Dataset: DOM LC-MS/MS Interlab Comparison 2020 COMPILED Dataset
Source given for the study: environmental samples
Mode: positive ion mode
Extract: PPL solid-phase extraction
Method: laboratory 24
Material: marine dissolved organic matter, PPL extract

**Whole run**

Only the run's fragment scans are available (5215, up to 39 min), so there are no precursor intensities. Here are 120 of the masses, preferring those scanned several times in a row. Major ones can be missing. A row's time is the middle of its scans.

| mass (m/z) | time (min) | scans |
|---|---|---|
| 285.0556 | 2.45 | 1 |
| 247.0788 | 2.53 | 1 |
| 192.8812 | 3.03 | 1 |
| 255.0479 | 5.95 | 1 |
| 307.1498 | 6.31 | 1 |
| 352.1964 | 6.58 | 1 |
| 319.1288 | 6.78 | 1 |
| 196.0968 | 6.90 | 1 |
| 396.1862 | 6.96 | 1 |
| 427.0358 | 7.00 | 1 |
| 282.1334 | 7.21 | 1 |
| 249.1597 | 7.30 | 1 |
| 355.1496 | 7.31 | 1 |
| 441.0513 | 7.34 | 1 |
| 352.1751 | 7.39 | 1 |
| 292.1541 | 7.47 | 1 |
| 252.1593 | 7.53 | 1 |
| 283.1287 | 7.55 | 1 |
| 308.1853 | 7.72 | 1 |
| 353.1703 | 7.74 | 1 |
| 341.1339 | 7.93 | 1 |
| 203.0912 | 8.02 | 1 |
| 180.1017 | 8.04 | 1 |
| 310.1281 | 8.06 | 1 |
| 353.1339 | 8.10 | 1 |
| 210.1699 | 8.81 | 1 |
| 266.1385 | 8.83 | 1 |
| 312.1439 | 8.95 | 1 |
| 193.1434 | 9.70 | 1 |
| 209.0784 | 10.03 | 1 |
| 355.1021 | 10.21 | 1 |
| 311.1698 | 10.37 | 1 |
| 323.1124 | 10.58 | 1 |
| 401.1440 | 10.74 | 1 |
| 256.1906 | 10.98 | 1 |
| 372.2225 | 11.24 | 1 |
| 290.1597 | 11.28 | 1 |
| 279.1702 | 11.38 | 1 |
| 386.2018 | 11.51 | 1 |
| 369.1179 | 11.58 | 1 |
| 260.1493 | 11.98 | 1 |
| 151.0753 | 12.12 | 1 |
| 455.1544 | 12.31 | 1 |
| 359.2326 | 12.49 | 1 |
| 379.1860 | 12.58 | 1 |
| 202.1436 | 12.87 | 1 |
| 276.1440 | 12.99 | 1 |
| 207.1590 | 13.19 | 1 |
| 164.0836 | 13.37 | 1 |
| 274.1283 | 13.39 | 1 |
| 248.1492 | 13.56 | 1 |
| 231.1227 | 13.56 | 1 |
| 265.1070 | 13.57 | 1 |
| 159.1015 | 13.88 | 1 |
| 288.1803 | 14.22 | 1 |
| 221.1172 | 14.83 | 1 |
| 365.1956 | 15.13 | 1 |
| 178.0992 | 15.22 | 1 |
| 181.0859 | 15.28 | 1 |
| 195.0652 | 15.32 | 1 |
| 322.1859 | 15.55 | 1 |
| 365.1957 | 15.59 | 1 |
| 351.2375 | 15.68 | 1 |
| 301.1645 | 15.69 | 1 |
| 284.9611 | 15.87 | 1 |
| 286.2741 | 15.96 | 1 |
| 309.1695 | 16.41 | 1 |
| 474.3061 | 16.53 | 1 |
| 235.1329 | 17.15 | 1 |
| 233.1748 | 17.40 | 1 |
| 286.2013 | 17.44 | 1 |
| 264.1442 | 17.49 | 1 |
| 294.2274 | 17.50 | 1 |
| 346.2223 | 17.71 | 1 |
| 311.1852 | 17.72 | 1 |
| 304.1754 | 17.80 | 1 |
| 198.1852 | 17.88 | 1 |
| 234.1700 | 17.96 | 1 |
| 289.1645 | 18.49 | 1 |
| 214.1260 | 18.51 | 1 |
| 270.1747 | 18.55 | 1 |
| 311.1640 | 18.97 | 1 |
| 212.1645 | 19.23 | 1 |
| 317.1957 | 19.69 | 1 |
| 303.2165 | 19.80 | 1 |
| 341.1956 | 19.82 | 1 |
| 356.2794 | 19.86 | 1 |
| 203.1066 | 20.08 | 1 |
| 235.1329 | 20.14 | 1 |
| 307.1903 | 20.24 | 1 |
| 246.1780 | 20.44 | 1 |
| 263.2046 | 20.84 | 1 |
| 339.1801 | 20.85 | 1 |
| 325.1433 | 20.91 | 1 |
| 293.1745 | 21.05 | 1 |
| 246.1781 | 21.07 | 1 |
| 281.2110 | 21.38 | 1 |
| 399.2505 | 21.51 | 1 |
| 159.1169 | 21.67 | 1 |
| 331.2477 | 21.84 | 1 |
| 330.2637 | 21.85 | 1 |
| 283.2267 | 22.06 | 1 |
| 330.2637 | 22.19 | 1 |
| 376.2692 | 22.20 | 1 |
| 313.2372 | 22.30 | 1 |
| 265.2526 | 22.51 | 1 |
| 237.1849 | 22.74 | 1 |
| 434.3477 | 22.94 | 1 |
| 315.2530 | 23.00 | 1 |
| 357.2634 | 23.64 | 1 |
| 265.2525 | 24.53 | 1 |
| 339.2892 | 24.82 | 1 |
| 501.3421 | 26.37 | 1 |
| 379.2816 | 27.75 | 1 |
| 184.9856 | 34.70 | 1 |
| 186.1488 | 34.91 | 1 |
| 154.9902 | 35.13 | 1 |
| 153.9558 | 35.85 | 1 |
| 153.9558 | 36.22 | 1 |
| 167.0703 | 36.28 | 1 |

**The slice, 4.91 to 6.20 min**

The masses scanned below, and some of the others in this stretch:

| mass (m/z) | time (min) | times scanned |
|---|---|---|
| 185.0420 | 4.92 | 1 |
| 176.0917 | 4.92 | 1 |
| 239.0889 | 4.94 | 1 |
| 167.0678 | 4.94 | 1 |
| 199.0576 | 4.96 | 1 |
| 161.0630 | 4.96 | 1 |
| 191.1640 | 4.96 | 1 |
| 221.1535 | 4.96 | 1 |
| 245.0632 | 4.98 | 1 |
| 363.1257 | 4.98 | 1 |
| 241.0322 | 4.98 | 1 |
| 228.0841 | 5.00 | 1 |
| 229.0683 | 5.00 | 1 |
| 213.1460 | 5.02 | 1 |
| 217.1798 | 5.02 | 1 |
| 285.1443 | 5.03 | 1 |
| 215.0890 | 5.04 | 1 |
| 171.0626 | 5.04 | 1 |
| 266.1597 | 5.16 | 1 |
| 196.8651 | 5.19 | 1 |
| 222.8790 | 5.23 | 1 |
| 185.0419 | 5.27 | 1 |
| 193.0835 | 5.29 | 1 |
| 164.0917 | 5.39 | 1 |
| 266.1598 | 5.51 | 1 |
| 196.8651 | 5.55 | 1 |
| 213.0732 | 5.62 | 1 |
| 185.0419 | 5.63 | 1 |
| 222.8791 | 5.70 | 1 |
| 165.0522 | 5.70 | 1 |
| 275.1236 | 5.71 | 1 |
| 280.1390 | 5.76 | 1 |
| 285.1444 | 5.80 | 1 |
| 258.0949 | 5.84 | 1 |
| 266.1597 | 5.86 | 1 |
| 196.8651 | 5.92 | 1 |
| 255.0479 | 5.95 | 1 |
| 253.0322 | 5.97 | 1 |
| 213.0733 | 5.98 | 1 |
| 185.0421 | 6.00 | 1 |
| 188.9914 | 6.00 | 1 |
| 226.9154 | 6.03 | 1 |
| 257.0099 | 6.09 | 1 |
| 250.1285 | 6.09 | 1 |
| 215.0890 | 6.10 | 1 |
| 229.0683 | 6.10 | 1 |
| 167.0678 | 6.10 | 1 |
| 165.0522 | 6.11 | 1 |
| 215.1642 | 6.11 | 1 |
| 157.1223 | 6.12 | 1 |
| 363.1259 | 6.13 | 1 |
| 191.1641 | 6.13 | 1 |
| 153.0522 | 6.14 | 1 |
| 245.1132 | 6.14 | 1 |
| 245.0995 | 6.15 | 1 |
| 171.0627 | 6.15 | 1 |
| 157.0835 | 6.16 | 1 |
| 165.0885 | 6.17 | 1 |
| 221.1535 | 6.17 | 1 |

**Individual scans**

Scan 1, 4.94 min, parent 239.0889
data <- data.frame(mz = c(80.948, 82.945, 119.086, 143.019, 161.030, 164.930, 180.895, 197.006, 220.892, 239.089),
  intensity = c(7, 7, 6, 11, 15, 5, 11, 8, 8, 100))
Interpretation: Best ion formula, uncertain: C10H16NaO5+. Another ion of the same compound would help confirm this.

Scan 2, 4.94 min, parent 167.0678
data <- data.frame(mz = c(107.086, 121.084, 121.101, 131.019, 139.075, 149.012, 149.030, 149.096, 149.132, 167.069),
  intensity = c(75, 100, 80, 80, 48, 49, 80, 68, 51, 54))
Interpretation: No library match. No formula scored well.

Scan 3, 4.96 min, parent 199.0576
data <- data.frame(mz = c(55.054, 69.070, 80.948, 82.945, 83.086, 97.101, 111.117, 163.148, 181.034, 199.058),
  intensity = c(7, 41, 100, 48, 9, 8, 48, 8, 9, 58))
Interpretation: Best ion formula, uncertain: C7H12NaO5+. Much of the strong signal is not assigned to this ion.

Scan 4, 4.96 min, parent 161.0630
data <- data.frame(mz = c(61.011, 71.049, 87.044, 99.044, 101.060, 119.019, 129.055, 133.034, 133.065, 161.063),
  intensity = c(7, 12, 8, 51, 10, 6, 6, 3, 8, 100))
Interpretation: Best ion formula, uncertain: C7H13O2S+. The call may need more than this one scan.
Peaks: m/z 161.063 C7H13O2S+ precursor; m/z 101.060 C5H9O2+ loss of C2H4S; m/z 99.044 C5H7O2+ loss of C2H6S; m/z 87.044 C4H7O2+ loss of C3H6S; m/z 71.049 C4H7O+ loss of C3H6OS; m/z 61.011 C2H5S+ loss of C5H8O2

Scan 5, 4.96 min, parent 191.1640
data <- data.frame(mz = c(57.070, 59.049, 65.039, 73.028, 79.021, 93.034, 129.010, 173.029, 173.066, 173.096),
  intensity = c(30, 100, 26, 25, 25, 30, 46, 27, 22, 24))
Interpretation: Best ion formula, uncertain: C10H23O3+.

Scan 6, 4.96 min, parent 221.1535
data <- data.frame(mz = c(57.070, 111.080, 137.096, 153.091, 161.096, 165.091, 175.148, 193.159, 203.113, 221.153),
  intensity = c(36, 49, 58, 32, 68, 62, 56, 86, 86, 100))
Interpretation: The ion is C14H21O2+.
Peaks: m/z 221.153 C14H21O2+ precursor; m/z 193.159 C13H21O+ loss of CO; m/z 175.148 C13H19+ loss of CH2O2; m/z 165.091 C10H13O2+ loss of C4H8; m/z 161.096 C11H13O+ loss of C3H8O; m/z 153.091 C9H13O2+ loss of C5H8; m/z 137.096 C9H13O+ loss of C5H8O; m/z 111.080 C7H11O+ loss of C7H10O; m/z 57.070 C4H9+ loss of C10H12O2

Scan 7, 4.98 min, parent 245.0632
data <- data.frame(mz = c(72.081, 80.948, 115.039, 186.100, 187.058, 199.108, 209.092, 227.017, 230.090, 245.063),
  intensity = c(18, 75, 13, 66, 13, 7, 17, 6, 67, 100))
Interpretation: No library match. No formula scored well. Fragments with one fitting formula: 115.039 C5H7O3+.

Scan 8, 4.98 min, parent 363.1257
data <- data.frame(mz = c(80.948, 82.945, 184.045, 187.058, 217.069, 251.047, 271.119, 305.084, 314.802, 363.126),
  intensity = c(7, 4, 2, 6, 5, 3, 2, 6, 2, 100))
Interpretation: C13H24NaO10+; most likely C13H24O10 as [M+Na]+. No structure assigned. Class: Organooxygen compounds.
Peaks: m/z 363.126 C13H24NaO10+ precursor; m/z 305.084 C10H18NaO9+ loss of C3H6O; m/z 217.069 C7H14NaO6+ loss of C6H10O4; m/z 187.058 C6H12NaO5+ loss of C7H12O5

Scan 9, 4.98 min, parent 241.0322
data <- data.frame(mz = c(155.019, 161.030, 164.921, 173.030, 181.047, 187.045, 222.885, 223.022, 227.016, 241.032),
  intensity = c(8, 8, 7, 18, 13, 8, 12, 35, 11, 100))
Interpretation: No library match. No formula scored well. Neutral losses: H2O to 223.022.

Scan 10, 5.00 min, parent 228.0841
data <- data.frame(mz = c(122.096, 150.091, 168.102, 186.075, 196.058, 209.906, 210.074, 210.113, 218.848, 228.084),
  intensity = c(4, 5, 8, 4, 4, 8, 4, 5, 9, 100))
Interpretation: Best ion formula, uncertain: C8H15NNaO5+. The call may need more than this one scan.

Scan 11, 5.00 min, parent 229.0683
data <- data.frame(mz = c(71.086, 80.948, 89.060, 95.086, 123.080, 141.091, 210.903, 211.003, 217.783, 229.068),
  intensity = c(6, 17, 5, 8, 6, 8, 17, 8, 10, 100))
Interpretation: The ion is C8H14NaO6+. A better scan would help confirm this.

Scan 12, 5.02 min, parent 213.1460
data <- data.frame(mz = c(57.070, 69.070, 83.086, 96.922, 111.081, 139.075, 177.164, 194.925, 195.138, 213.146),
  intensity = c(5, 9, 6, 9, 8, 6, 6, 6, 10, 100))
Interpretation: The ion is C10H22NaO3+. Another ion of the same compound would help confirm this.

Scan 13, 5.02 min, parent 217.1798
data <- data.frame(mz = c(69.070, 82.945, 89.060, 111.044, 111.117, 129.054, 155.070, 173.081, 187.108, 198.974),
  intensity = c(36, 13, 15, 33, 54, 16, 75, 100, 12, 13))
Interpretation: C12H25O3+; most likely C12H24O3 as [M+H]+. No structure assigned.

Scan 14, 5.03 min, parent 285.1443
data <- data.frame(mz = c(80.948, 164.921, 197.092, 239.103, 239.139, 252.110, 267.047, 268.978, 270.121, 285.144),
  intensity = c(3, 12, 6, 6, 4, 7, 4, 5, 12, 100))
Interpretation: [M+H]+ of C13H20N2O5; best candidate, uncertain: Palythene, CC=CNC1=C(OC)C(=NCC(=O)O)CC(O)(CO)C1.

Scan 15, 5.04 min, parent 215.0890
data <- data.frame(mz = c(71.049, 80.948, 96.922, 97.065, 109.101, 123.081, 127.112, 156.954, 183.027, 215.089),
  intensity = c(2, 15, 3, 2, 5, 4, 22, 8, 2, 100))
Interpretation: Best ion formula, uncertain: C8H16NaO5+. The call may need more than this one scan.
Peaks: m/z 215.089 C8H16NaO5+ precursor; m/z 123.081 C8H11O+; m/z 97.065 C6H9O+; m/z 71.049 C4H7O+ loss of C4H9NaO4

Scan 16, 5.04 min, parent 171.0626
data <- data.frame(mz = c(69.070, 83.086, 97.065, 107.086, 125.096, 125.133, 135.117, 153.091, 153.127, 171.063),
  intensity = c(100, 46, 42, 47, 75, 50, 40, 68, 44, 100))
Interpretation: C6H12NaO4+; most likely C6H12O4 as [M+Na]+. No structure assigned.

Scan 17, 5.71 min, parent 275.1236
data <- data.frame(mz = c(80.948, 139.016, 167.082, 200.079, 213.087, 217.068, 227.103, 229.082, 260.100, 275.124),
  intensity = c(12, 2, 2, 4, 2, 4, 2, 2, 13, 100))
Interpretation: C11H19N2O6+; most likely C11H18N2O6 as [M+H]+. No structure assigned. Class: Carboxylic acids and derivatives.
Peaks: m/z 275.124 C11H19N2O6+ precursor; m/z 260.100 C10H16N2O6+•; m/z 229.082 C9H13N2O5+ loss of C2H6O; m/z 227.103 C10H15N2O4+ loss of CH4O2; m/z 213.087 C9H13N2O4+ loss of C2H6O2; m/z 200.079 C8H12N2O4+•; m/z 167.082 C8H11N2O2+ loss of C3H8O4

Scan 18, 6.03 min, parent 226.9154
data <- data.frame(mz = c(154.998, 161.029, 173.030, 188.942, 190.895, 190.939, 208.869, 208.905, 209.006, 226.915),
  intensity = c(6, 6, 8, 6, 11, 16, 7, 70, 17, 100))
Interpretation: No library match. No formula scored well. Neutral losses: H2O to 208.905, HCl to 190.939, 2 H2O to 190.895.

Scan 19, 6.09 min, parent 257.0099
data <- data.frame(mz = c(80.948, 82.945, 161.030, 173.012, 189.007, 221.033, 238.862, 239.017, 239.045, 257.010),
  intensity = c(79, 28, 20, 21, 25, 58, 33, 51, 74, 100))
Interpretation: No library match. No formula scored well. Neutral losses: HCl to 221.033.

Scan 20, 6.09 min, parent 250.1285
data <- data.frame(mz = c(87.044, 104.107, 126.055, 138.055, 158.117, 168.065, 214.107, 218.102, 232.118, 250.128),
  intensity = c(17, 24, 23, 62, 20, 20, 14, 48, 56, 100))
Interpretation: C10H20NO6+; most likely C10H19NO6 as [M+H]+. No structure assigned.
Peaks: m/z 250.128 C10H20NO6+ precursor; m/z 232.118 C10H18NO5+ loss of H2O; m/z 218.102 C9H16NO5+ loss of CH4O; m/z 214.107 C10H16NO4+ loss of 2 H2O; m/z 168.065 C8H10NO3+; m/z 158.117 C8H16NO2+ loss of C2H4O4; m/z 138.055 C7H8NO2+; m/z 126.055 C6H8NO2+; m/z 104.107 C5H14NO+ loss of C5H6O5; m/z 87.044 C4H7O2+ loss of C6H13NO4

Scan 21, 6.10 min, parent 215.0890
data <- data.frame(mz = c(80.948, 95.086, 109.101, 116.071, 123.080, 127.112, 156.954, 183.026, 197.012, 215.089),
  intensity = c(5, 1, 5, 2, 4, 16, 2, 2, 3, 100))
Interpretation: C8H16NaO5+; most likely C8H16O5 as [M+Na]+. No structure assigned. A better scan would help confirm this.
Peaks: m/z 215.089 C8H16NaO5+ precursor; m/z 123.080 C8H11O+; m/z 95.086 C7H11+

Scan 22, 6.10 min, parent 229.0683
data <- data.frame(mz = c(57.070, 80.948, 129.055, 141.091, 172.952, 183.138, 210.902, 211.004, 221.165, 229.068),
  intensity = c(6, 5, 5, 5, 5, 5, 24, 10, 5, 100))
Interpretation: Best ion formula, uncertain: C8H14NaO6+. A better scan would help confirm this.

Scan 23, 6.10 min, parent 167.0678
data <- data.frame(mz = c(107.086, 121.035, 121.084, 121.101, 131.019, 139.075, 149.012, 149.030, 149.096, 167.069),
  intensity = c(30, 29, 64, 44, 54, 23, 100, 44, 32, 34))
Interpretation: Best ion formula, uncertain: C7H12NaO3+. Another ion of the same compound would help confirm this.

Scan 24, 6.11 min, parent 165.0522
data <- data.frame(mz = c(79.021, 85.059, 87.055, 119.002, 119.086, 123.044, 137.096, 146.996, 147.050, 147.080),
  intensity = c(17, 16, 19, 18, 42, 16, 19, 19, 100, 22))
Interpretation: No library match. No formula scored well. Fragments with one fitting formula: 123.044 C7H7O2+.

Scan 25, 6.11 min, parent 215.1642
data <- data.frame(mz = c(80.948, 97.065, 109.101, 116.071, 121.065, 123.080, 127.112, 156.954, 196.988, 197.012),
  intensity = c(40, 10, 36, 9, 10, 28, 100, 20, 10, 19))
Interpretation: C12H23O3+; most likely C12H22O3 as [M+H]+. No structure assigned.
Peaks: m/z 127.112 C8H15O+ loss of C4H8O2; m/z 109.101 C8H13+ loss of C4H10O3; m/z 97.065 C6H9O+ loss of C6H14O2

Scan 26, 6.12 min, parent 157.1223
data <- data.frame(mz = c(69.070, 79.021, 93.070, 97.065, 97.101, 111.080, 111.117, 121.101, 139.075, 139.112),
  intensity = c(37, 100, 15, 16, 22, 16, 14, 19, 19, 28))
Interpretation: C9H17O2+; most likely C9H16O2 as [M+H]+. No structure assigned.
Peaks: m/z 139.112 C9H15O+ loss of H2O; m/z 121.101 C9H13+ loss of 2 H2O; m/z 111.117 C8H15+ loss of CH2O2; m/z 111.080 C7H11O+ loss of C2H6O; m/z 97.101 C7H13+ loss of C2H4O2; m/z 97.065 C6H9O+ loss of C3H8O; m/z 93.070 C7H9+; m/z 69.070 C5H9+ loss of C4H8O2
Structure candidates for C9H16O2 [M+H]+, most likely first: Delta-nonalactone, CCCCC1CCCC(=O)O1 (0.10); other (0.90)

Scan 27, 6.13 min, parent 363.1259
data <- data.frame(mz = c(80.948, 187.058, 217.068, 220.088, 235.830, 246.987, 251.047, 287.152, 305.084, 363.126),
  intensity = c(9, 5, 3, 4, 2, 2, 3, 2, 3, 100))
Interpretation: Best ion formula, uncertain: C13H24NaO10+. A better scan would help confirm this.

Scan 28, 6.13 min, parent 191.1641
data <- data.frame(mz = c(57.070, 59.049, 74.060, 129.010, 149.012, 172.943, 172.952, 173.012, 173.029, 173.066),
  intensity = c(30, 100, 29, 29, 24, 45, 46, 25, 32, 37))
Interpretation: C10H23O3+; most likely C10H22O3 as [M+H]+. No structure assigned.

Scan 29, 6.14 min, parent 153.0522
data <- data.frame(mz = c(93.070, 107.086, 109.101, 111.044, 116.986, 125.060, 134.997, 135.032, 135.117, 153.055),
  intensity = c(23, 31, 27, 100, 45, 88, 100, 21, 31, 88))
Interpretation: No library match. No formula scored well. Fragments with one fitting formula: 111.044 C6H7O2+.

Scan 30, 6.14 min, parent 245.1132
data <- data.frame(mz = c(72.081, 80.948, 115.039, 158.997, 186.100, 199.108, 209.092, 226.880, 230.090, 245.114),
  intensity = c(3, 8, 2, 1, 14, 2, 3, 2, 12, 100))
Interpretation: [M+H]+ of C10H16N2O5, probably palythine, COC1C(=N)CC(O)(CO)CC1=NCC(=O)O.
Peaks: m/z 245.114 C10H17N2O5+ precursor; m/z 230.090 C9H14N2O5+•; m/z 209.092 C10H13N2O3+ loss of 2 H2O; m/z 199.108 C9H15N2O3+ loss of CH2O2; m/z 115.039 C5H7O3+ loss of C5H10N2O2; m/z 72.081 C4H10N+ loss of C6H7NO5
Structure candidates for C10H16N2O5 [M+H]+, most likely first: palythine, COC1C(=N)CC(O)(CO)CC1=NCC(=O)O (0.83); other (0.17)

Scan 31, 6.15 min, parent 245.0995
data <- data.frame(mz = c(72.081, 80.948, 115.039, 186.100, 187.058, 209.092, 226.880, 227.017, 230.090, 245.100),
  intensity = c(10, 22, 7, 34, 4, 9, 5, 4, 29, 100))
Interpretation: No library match. No formula scored well. Fragments with one fitting formula: 72.081 C4H10N+.

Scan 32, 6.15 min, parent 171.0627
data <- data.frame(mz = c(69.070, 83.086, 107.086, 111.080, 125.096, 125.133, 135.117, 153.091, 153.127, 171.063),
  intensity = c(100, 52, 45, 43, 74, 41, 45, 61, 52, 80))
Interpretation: C6H12NaO4+; most likely C6H12O4 as [M+Na]+. No structure assigned.

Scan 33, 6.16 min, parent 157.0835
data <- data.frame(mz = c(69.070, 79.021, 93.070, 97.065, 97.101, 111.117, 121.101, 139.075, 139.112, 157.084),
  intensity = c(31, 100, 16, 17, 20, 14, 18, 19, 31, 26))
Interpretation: C6H14NaO3+; most likely C6H14O3 as [M+Na]+. No structure assigned. Much of the strong signal is not assigned to this ion.

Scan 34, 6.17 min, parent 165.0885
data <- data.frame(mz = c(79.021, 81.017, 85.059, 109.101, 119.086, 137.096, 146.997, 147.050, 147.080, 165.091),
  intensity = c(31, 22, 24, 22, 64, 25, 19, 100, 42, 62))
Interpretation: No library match. No formula scored well. Fragments with one fitting formula: 109.101 C8H13+.

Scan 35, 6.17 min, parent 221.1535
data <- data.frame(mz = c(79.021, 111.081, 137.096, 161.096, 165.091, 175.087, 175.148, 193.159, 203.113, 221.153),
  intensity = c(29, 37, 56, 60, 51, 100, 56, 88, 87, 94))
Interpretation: C14H21O2+; most likely C14H20O2 as [M+H]+. No structure assigned.
Peaks: m/z 221.153 C14H21O2+ precursor; m/z 193.159 C13H21O+ loss of CO; m/z 175.148 C13H19+ loss of CH2O2; m/z 165.091 C10H13O2+ loss of C4H8; m/z 161.096 C11H13O+ loss of C3H8O; m/z 137.096 C9H13O+ loss of C5H8O; m/z 111.081 C7H11O+ loss of C7H10O
Structure candidates for C14H20O2 [M+H]+, most likely first: 2,6-Di-tert-butyl-1,4-benzoquinone, CC(C)(C)C1=CC(=O)C=C(C(C)(C)C)C1=O (0.06); 3,5-Di-tert-butyl-o-benzoquinone, CC(C)(C)C1=CC(=O)C(=O)C(C(C)(C)C)=C1 (0.06); other (0.88)

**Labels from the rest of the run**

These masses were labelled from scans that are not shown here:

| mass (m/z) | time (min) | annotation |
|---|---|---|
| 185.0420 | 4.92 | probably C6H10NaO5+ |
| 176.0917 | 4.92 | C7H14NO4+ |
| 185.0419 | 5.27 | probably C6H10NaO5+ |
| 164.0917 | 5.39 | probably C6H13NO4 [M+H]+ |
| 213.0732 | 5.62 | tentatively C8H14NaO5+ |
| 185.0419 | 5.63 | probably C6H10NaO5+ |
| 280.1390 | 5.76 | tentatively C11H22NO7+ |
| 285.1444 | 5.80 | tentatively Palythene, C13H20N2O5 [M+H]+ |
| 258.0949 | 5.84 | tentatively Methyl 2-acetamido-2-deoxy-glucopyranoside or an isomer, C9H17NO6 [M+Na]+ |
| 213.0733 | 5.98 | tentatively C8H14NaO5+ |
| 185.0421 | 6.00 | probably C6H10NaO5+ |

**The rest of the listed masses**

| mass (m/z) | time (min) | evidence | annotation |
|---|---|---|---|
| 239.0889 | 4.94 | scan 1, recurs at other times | tentatively C10H16NaO5+ (perhaps background, or a peak's tail) |
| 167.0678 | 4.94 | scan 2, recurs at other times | no label (perhaps background, or a peak's tail) |
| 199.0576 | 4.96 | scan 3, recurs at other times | tentatively C7H12NaO5+ (the spectrum may be mixed) (perhaps background, or a peak's tail) |
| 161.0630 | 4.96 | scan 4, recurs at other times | tentatively C7H13O2S+ (perhaps background, or a peak's tail) |
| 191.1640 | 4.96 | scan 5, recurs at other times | tentatively C10H23O3+ (perhaps background, or a peak's tail) |
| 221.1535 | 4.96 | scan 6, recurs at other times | C14H21O2+ (perhaps background, or a peak's tail) |
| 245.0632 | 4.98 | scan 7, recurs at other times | no label (perhaps background, or a peak's tail) |
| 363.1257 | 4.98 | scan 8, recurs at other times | probably C13H24O10 [M+Na]+ (perhaps background, or a peak's tail) |
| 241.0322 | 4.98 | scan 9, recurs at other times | no label (perhaps background, or a peak's tail) |
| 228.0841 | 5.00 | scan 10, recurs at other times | tentatively C8H15NNaO5+ (perhaps background, or a peak's tail) |
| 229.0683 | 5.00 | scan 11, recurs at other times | probably C8H14NaO6+ (perhaps background, or a peak's tail) |
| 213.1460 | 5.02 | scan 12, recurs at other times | probably C10H22NaO3+ (perhaps background, or a peak's tail) |
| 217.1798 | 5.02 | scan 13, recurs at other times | probably C12H24O3 [M+H]+ (perhaps background, or a peak's tail) |
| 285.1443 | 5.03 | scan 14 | tentatively Palythene, C13H20N2O5 [M+H]+ |
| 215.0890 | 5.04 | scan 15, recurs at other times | tentatively C8H16NaO5+ (perhaps background, or a peak's tail) |
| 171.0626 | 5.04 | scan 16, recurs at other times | probably C6H12O4 [M+Na]+ (perhaps background, or a peak's tail) |
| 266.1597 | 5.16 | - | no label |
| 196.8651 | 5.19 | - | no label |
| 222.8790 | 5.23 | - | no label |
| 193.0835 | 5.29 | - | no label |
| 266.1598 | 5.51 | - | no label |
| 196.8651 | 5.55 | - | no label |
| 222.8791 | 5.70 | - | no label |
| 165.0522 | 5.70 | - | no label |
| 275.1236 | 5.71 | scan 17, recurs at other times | probably C11H18N2O6 [M+H]+ (perhaps background, or a peak's tail) |
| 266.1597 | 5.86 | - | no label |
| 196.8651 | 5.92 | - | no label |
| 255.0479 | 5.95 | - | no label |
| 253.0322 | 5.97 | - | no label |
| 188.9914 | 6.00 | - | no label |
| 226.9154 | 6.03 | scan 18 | no label |
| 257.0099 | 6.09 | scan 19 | no label |
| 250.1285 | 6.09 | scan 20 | probably C10H19NO6 [M+H]+ |
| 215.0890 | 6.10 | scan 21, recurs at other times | probably C8H16O5 [M+Na]+ (perhaps background, or a peak's tail) |
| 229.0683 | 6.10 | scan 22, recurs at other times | tentatively C8H14NaO6+ (perhaps background, or a peak's tail) |
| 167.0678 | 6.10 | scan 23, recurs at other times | tentatively C7H12NaO3+ (perhaps background, or a peak's tail) |
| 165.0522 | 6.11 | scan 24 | no label |
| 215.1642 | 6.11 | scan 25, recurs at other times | probably C12H22O3 [M+H]+ (perhaps background, or a peak's tail) |
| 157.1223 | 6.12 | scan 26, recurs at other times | probably C9H16O2 [M+H]+ (perhaps background, or a peak's tail) |
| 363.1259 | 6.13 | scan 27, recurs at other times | tentatively C13H24NaO10+ (perhaps background, or a peak's tail) |
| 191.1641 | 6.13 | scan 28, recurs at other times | probably C10H22O3 [M+H]+ (perhaps background, or a peak's tail) |
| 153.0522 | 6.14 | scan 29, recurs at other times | no label (perhaps background, or a peak's tail) |
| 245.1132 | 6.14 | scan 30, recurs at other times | likely palythine, C10H16N2O5 [M+H]+ (perhaps background, or a peak's tail) |
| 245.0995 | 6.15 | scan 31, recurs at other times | no label (perhaps background, or a peak's tail) |
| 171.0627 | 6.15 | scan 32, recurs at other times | probably C6H12O4 [M+Na]+ (perhaps background, or a peak's tail) |
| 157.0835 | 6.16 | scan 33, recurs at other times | probably C6H14O3 [M+Na]+ (the spectrum may be mixed) (perhaps background, or a peak's tail) |
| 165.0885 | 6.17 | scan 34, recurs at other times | no label (perhaps background, or a peak's tail) |
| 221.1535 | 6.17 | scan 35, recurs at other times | probably C14H20O2 [M+H]+ (perhaps background, or a peak's tail) |